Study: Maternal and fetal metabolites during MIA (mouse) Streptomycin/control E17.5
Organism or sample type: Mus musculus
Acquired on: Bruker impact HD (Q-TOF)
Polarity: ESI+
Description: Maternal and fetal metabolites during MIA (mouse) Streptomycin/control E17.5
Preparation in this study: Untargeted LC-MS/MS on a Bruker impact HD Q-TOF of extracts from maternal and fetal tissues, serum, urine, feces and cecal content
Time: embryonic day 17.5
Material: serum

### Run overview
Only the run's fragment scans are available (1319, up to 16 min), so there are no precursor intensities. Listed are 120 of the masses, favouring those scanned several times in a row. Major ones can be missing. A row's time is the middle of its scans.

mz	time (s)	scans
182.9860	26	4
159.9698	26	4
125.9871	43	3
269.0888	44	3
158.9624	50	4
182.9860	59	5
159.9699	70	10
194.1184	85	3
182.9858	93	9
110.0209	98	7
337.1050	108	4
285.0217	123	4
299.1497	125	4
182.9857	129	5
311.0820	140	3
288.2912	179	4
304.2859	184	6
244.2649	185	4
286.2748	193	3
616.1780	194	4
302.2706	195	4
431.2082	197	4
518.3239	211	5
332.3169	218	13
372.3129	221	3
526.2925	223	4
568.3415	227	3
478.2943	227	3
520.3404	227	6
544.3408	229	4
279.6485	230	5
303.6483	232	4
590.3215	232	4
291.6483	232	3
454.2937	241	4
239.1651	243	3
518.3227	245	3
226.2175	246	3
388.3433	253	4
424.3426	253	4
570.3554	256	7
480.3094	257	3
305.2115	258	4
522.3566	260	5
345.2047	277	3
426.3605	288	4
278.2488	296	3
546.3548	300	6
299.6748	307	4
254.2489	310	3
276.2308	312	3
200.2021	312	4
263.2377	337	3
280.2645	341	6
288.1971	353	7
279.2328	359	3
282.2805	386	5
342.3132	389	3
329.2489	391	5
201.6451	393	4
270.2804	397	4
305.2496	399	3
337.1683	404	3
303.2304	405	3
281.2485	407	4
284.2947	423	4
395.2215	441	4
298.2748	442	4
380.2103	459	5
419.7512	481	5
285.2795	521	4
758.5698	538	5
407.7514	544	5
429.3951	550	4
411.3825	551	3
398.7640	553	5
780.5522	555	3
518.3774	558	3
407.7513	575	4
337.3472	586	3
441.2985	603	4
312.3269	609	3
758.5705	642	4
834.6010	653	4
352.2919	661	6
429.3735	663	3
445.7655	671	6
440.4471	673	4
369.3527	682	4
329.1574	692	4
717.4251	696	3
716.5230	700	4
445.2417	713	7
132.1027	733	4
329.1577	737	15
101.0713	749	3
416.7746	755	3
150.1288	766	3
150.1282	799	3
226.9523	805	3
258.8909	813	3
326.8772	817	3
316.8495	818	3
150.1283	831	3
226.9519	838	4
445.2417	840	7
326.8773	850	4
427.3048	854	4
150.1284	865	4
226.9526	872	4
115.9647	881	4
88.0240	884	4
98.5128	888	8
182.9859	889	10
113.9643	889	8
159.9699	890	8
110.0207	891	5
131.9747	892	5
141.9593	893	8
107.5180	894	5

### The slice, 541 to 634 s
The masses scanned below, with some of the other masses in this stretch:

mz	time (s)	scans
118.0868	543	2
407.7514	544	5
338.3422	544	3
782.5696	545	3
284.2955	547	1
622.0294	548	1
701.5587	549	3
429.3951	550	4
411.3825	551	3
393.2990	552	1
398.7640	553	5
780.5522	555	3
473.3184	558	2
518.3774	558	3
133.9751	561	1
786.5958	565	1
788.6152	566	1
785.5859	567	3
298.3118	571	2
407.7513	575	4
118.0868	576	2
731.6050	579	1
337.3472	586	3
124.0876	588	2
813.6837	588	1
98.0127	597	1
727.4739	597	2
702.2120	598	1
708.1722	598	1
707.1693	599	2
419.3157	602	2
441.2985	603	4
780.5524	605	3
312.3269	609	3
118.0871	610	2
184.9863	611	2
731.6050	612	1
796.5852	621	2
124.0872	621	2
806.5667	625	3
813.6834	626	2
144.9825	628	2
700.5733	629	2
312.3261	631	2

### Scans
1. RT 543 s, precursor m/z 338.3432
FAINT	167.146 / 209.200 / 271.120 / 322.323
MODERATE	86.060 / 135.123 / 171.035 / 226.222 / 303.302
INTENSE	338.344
Composition C22H44NO+; not identified further. A better scan would help confirm this.

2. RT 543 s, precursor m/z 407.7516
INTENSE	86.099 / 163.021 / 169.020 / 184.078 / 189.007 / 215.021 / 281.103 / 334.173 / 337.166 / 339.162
Formula: undetermined. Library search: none.

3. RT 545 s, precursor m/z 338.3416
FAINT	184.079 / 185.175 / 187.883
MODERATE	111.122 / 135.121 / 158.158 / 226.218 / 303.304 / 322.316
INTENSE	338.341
Tentative composition C22H44NO+.

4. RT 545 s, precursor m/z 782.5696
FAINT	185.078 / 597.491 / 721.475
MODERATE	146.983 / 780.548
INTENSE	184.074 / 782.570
Tentative composition C44H81NO8P+. Estimated probability 0.70. Likely class: Glycerophospholipids.
Peak formulas, by exact mass:
782.570 = C44H81NO8P+ (precursor)
184.074 = C5H15NO4P+

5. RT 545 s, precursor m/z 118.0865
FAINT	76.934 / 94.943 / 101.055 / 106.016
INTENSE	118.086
Composition C5H12NO2+; not identified further.

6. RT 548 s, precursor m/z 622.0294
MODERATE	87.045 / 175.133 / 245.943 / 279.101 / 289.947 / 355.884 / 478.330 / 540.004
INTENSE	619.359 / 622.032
Formula: undetermined. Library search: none.

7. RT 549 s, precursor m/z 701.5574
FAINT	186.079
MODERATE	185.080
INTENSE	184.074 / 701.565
Lipid: SM 34:2;O2 (C39H77N2O6P, [M+H]+).
Peak formulas, by exact mass:
701.565 = C39H78N2O6P+ (precursor)
184.074 = C5H15NO4P+

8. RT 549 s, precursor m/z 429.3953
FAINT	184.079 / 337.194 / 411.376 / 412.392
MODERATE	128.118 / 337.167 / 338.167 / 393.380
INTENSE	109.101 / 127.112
Tentative composition C26H53O4+. Estimated probability 0.83.
Peak formulas, by exact mass:
127.112 = C8H15O+
109.101 = C8H13+

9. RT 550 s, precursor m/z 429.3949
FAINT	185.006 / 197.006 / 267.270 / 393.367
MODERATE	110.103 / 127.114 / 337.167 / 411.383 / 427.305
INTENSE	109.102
Tentative composition C26H53O4+. Estimated probability 0.85.
Peak formulas, by exact mass:
411.383 = C26H51O3+ loss of H2O
267.270 = C18H35O+
109.102 = C8H13+

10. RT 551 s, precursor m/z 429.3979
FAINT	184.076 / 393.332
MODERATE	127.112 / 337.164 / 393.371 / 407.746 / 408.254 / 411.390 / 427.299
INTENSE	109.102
Tentative composition C26H53O4+. A better scan would help confirm this. Estimated probability 0.81.
Peak formulas, by exact mass:
393.371 = C26H49O2+ loss of 2 H2O
127.112 = C8H15O+
109.102 = C8H13+

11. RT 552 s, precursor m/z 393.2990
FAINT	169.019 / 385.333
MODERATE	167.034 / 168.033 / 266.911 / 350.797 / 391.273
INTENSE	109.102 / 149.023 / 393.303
Tentative composition C24H41O4+. Estimated probability 0.61.
Peak formulas, by exact mass:
393.303 = C24H41O4+ (precursor)
167.034 = C8H7O4+
149.023 = C8H5O3+
109.102 = C8H13+

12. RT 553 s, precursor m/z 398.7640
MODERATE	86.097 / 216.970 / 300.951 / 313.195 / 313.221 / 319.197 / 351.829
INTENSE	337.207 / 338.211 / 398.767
Formula: undetermined. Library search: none.

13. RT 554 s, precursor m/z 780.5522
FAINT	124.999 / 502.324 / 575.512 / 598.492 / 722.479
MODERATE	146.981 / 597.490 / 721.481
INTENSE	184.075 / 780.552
Tentative composition C42H80NNaO8P+. Estimated probability 0.62. Likely class: Glycerophospholipids.
Peak formulas, by exact mass:
780.552 = C42H80NNaO8P+ (precursor)
722.479 = C38H70NNaO8P+ loss of C4H10
721.481 = C39H71NaO8P+ loss of C3H9N
146.981 = C2H5NaO4P+

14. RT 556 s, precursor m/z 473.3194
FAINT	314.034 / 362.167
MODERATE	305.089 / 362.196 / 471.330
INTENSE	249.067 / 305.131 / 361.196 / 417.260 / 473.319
Mass differences fit C4H8 to 417.260. Ranked ion formulas (unconfirmed): C28H45N2O2S+ 0.08. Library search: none.

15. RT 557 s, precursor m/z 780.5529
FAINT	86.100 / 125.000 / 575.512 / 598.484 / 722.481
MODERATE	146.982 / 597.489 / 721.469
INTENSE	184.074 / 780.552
Tentative composition C42H80NNaO8P+. Estimated probability 0.62. Likely class: Glycerophospholipids.
Peak formulas, by exact mass:
780.552 = C42H80NNaO8P+ (precursor)
146.982 = C2H5NaO4P+

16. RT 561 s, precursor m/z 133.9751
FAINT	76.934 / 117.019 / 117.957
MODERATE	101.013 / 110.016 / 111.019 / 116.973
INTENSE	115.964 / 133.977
Reads as inorganic or metal-containing ion. Estimated probability 0.80.

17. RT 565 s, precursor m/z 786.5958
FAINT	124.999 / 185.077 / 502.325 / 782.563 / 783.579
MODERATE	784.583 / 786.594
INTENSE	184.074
Tentative composition C44H85NO8P+. A better scan would help confirm this. Estimated probability 0.58.
Peak formulas, by exact mass:
786.594 = C44H85NO8P+ (precursor)
184.074 = C5H15NO4P+
124.999 = C2H6O4P+

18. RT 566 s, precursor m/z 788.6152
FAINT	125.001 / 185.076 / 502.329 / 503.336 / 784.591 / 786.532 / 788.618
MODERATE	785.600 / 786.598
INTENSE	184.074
Lipid: PC 36:1 (C44H86NO8P, [M+H]+).
Peak formulas, by exact mass:
788.618 = C44H87NO8P+ (precursor)
502.329 = C26H49NO6P+
184.074 = C5H15NO4P+

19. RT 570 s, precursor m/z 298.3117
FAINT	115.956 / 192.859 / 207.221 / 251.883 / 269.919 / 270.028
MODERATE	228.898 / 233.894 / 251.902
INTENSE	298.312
Tentative composition C19H40NO+. A better scan would help confirm this.

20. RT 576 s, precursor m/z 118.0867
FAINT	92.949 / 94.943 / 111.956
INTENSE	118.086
Tentative composition C5H12NO2+.

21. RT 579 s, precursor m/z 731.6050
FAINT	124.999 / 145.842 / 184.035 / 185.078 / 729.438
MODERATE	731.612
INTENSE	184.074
sphingomyelin; SM 36:1;O2; C41H83N2O6P; [M+H]+.
Peak formulas, by exact mass:
731.612 = C41H84N2O6P+ (precursor)
184.074 = C5H15NO4P+

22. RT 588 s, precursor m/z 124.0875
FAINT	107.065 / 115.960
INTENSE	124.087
Tentative composition C6H10N3+. A better scan would help confirm this.

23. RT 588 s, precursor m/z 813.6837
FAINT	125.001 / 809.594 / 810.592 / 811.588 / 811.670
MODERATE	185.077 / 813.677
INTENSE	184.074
Lipid: SM 42:2;O2 (C47H93N2O6P, [M+H]+). Only the total of carbons and double bonds is known.
Peak formulas, by exact mass:
813.677 = C47H94N2O6P+ (precursor)
184.074 = C5H15NO4P+
125.001 = C2H6O4P+

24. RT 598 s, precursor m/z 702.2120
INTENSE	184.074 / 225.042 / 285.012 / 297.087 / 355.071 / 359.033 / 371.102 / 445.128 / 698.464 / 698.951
Reads as siloxane background ion. A better scan would help confirm this. Estimated probability 0.93.

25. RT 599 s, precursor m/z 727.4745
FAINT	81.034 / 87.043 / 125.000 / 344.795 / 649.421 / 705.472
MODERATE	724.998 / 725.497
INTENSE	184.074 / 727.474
Formula: undetermined. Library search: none.

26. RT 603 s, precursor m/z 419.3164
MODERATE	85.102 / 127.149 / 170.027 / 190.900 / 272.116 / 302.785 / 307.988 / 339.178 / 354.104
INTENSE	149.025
Ion C26H43O4+, likely [M+H]+ of C26H42O4; structure open. Estimated probability 0.83. Likely class: Benzene and substituted derivatives.
Peak formulas, by exact mass:
149.025 = C8H5O3+
127.149 = C9H19+
85.102 = C6H13+
Candidates for C26H42O4 [M+H]+, with the chance of each:
0.09 Diisononyl phthalate, CC(C)CCCCCCOC(=O)c1ccccc1C(=O)OCCCCCCC(C)C
0.03 Dinonyl phthalate, CCCCCCCCCOC(=O)c1ccccc1C(=O)OCCCCCCCCC
0.88 other

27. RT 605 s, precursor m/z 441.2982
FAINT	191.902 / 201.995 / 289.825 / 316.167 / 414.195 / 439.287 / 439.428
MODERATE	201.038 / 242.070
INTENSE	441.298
Appears at about the same time as scan 26, and together they fit one molecule, C26H42O4, as [M+H]+ there and [M+Na]+ here. The ion is then C26H42NaO4+.

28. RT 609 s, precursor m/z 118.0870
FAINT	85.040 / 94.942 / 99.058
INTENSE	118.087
Tentative composition C5H12NO2+.

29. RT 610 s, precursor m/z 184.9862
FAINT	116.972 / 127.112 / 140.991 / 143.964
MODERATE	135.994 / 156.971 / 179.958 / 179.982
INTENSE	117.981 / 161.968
Reads as inorganic or metal-containing ion. Estimated probability 0.80.

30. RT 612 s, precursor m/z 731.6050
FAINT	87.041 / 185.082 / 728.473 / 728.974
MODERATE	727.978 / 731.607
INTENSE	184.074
SM 36:1;O2, C41H83N2O6P, [M+H]+; sphingomyelin by its class-specific fragments.
Peak formulas, by exact mass:
731.607 = C41H84N2O6P+ (precursor)
184.074 = C5H15NO4P+

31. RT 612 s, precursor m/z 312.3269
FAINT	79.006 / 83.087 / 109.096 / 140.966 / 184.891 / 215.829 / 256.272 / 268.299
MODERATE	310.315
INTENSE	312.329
Tentative composition C20H42NO+. A better scan would help confirm this.

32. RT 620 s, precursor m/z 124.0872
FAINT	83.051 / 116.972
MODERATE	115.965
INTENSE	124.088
Tentative composition C6H10N3+.

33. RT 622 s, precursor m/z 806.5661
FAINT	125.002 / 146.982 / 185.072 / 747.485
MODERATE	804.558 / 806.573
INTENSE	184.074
Ion C46H81NO8P+, likely [M+H]+ of C46H80NO8P; structure open. Estimated probability 0.90. Likely class: Glycerophospholipids.
Peak formulas, by exact mass:
806.573 = C46H81NO8P+ (precursor)
184.074 = C5H15NO4P+

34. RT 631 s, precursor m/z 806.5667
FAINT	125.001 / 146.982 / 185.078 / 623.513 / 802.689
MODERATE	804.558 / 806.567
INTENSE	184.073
Ion C46H81NO8P+, likely [M+H]+ of C46H80NO8P; structure open. Estimated probability 0.83. Likely class: Glycerophospholipids. A better scan would help confirm this.
Peak formulas, by exact mass:
806.567 = C46H81NO8P+ (precursor)
184.073 = C5H15NO4P+
125.001 = C2H6O4P+

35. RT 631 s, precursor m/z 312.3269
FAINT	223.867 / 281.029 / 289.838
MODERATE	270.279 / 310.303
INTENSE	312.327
Tentative composition C20H42NO+.

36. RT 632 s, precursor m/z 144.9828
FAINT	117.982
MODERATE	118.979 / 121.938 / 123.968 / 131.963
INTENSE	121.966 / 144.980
Reads as inorganic or metal-containing ion. Estimated probability 0.80.

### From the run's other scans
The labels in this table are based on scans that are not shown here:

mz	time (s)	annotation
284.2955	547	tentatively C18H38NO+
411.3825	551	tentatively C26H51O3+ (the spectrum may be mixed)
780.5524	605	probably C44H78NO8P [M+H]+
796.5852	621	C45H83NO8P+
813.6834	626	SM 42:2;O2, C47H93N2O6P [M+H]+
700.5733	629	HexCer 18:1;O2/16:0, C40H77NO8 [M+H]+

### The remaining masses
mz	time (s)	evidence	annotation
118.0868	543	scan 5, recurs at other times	probably C5H12NO2+ (perhaps background, or a peak's tail)
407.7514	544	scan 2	not assigned
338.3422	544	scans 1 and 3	probably C22H44NO+
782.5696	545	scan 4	tentatively C44H81NO8P+
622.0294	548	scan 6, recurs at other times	not assigned (perhaps background, or a peak's tail)
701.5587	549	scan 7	SM 34:2;O2, C39H77N2O6P [M+H]+
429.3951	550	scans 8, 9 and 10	tentatively C26H53O4+
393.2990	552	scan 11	tentatively C24H41O4+
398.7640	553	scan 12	not assigned
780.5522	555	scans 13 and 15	tentatively C42H80NNaO8P+
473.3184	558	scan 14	not assigned
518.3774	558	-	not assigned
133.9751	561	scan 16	probably an inorganic or metal-containing ion
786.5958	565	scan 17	tentatively C44H85NO8P+
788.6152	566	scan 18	PC 36:1, C44H86NO8P [M+H]+
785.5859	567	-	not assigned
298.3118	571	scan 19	tentatively C19H40NO+
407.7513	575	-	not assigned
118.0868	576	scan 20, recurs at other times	tentatively C5H12NO2+ (perhaps background, or a peak's tail)
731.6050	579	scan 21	SM 36:1;O2, C41H83N2O6P [M+H]+
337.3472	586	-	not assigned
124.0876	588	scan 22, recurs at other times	tentatively C6H10N3+ (perhaps background, or a peak's tail)
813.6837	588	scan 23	SM 42:2;O2, C47H93N2O6P [M+H]+
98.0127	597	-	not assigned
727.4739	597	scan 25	not assigned
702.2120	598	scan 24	probably a siloxane background ion
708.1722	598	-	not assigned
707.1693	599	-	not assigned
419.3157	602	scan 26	probably C26H42O4 [M+H]+
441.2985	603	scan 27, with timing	probably [M+Na]+ of the molecule that gives 419.3157 (C26H42O4)
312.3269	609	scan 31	tentatively C20H42NO+
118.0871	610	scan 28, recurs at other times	tentatively C5H12NO2+ (perhaps background, or a peak's tail)
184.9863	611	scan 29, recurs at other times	probably an inorganic or metal-containing ion (perhaps background, or a peak's tail)
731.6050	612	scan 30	SM 36:1;O2, C41H83N2O6P [M+H]+
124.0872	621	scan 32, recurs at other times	tentatively C6H10N3+ (perhaps background, or a peak's tail)
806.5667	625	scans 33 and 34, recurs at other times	probably C46H80NO8P [M+H]+ (perhaps background, or a peak's tail)
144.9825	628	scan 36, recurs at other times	probably an inorganic or metal-containing ion (perhaps background, or a peak's tail)
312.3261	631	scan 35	tentatively C20H42NO+

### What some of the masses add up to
- At 602 s, 2 masses probably come from one molecule, C26H42O4: 419.3157 [M+H]+ and 441.2985 [M+Na]+.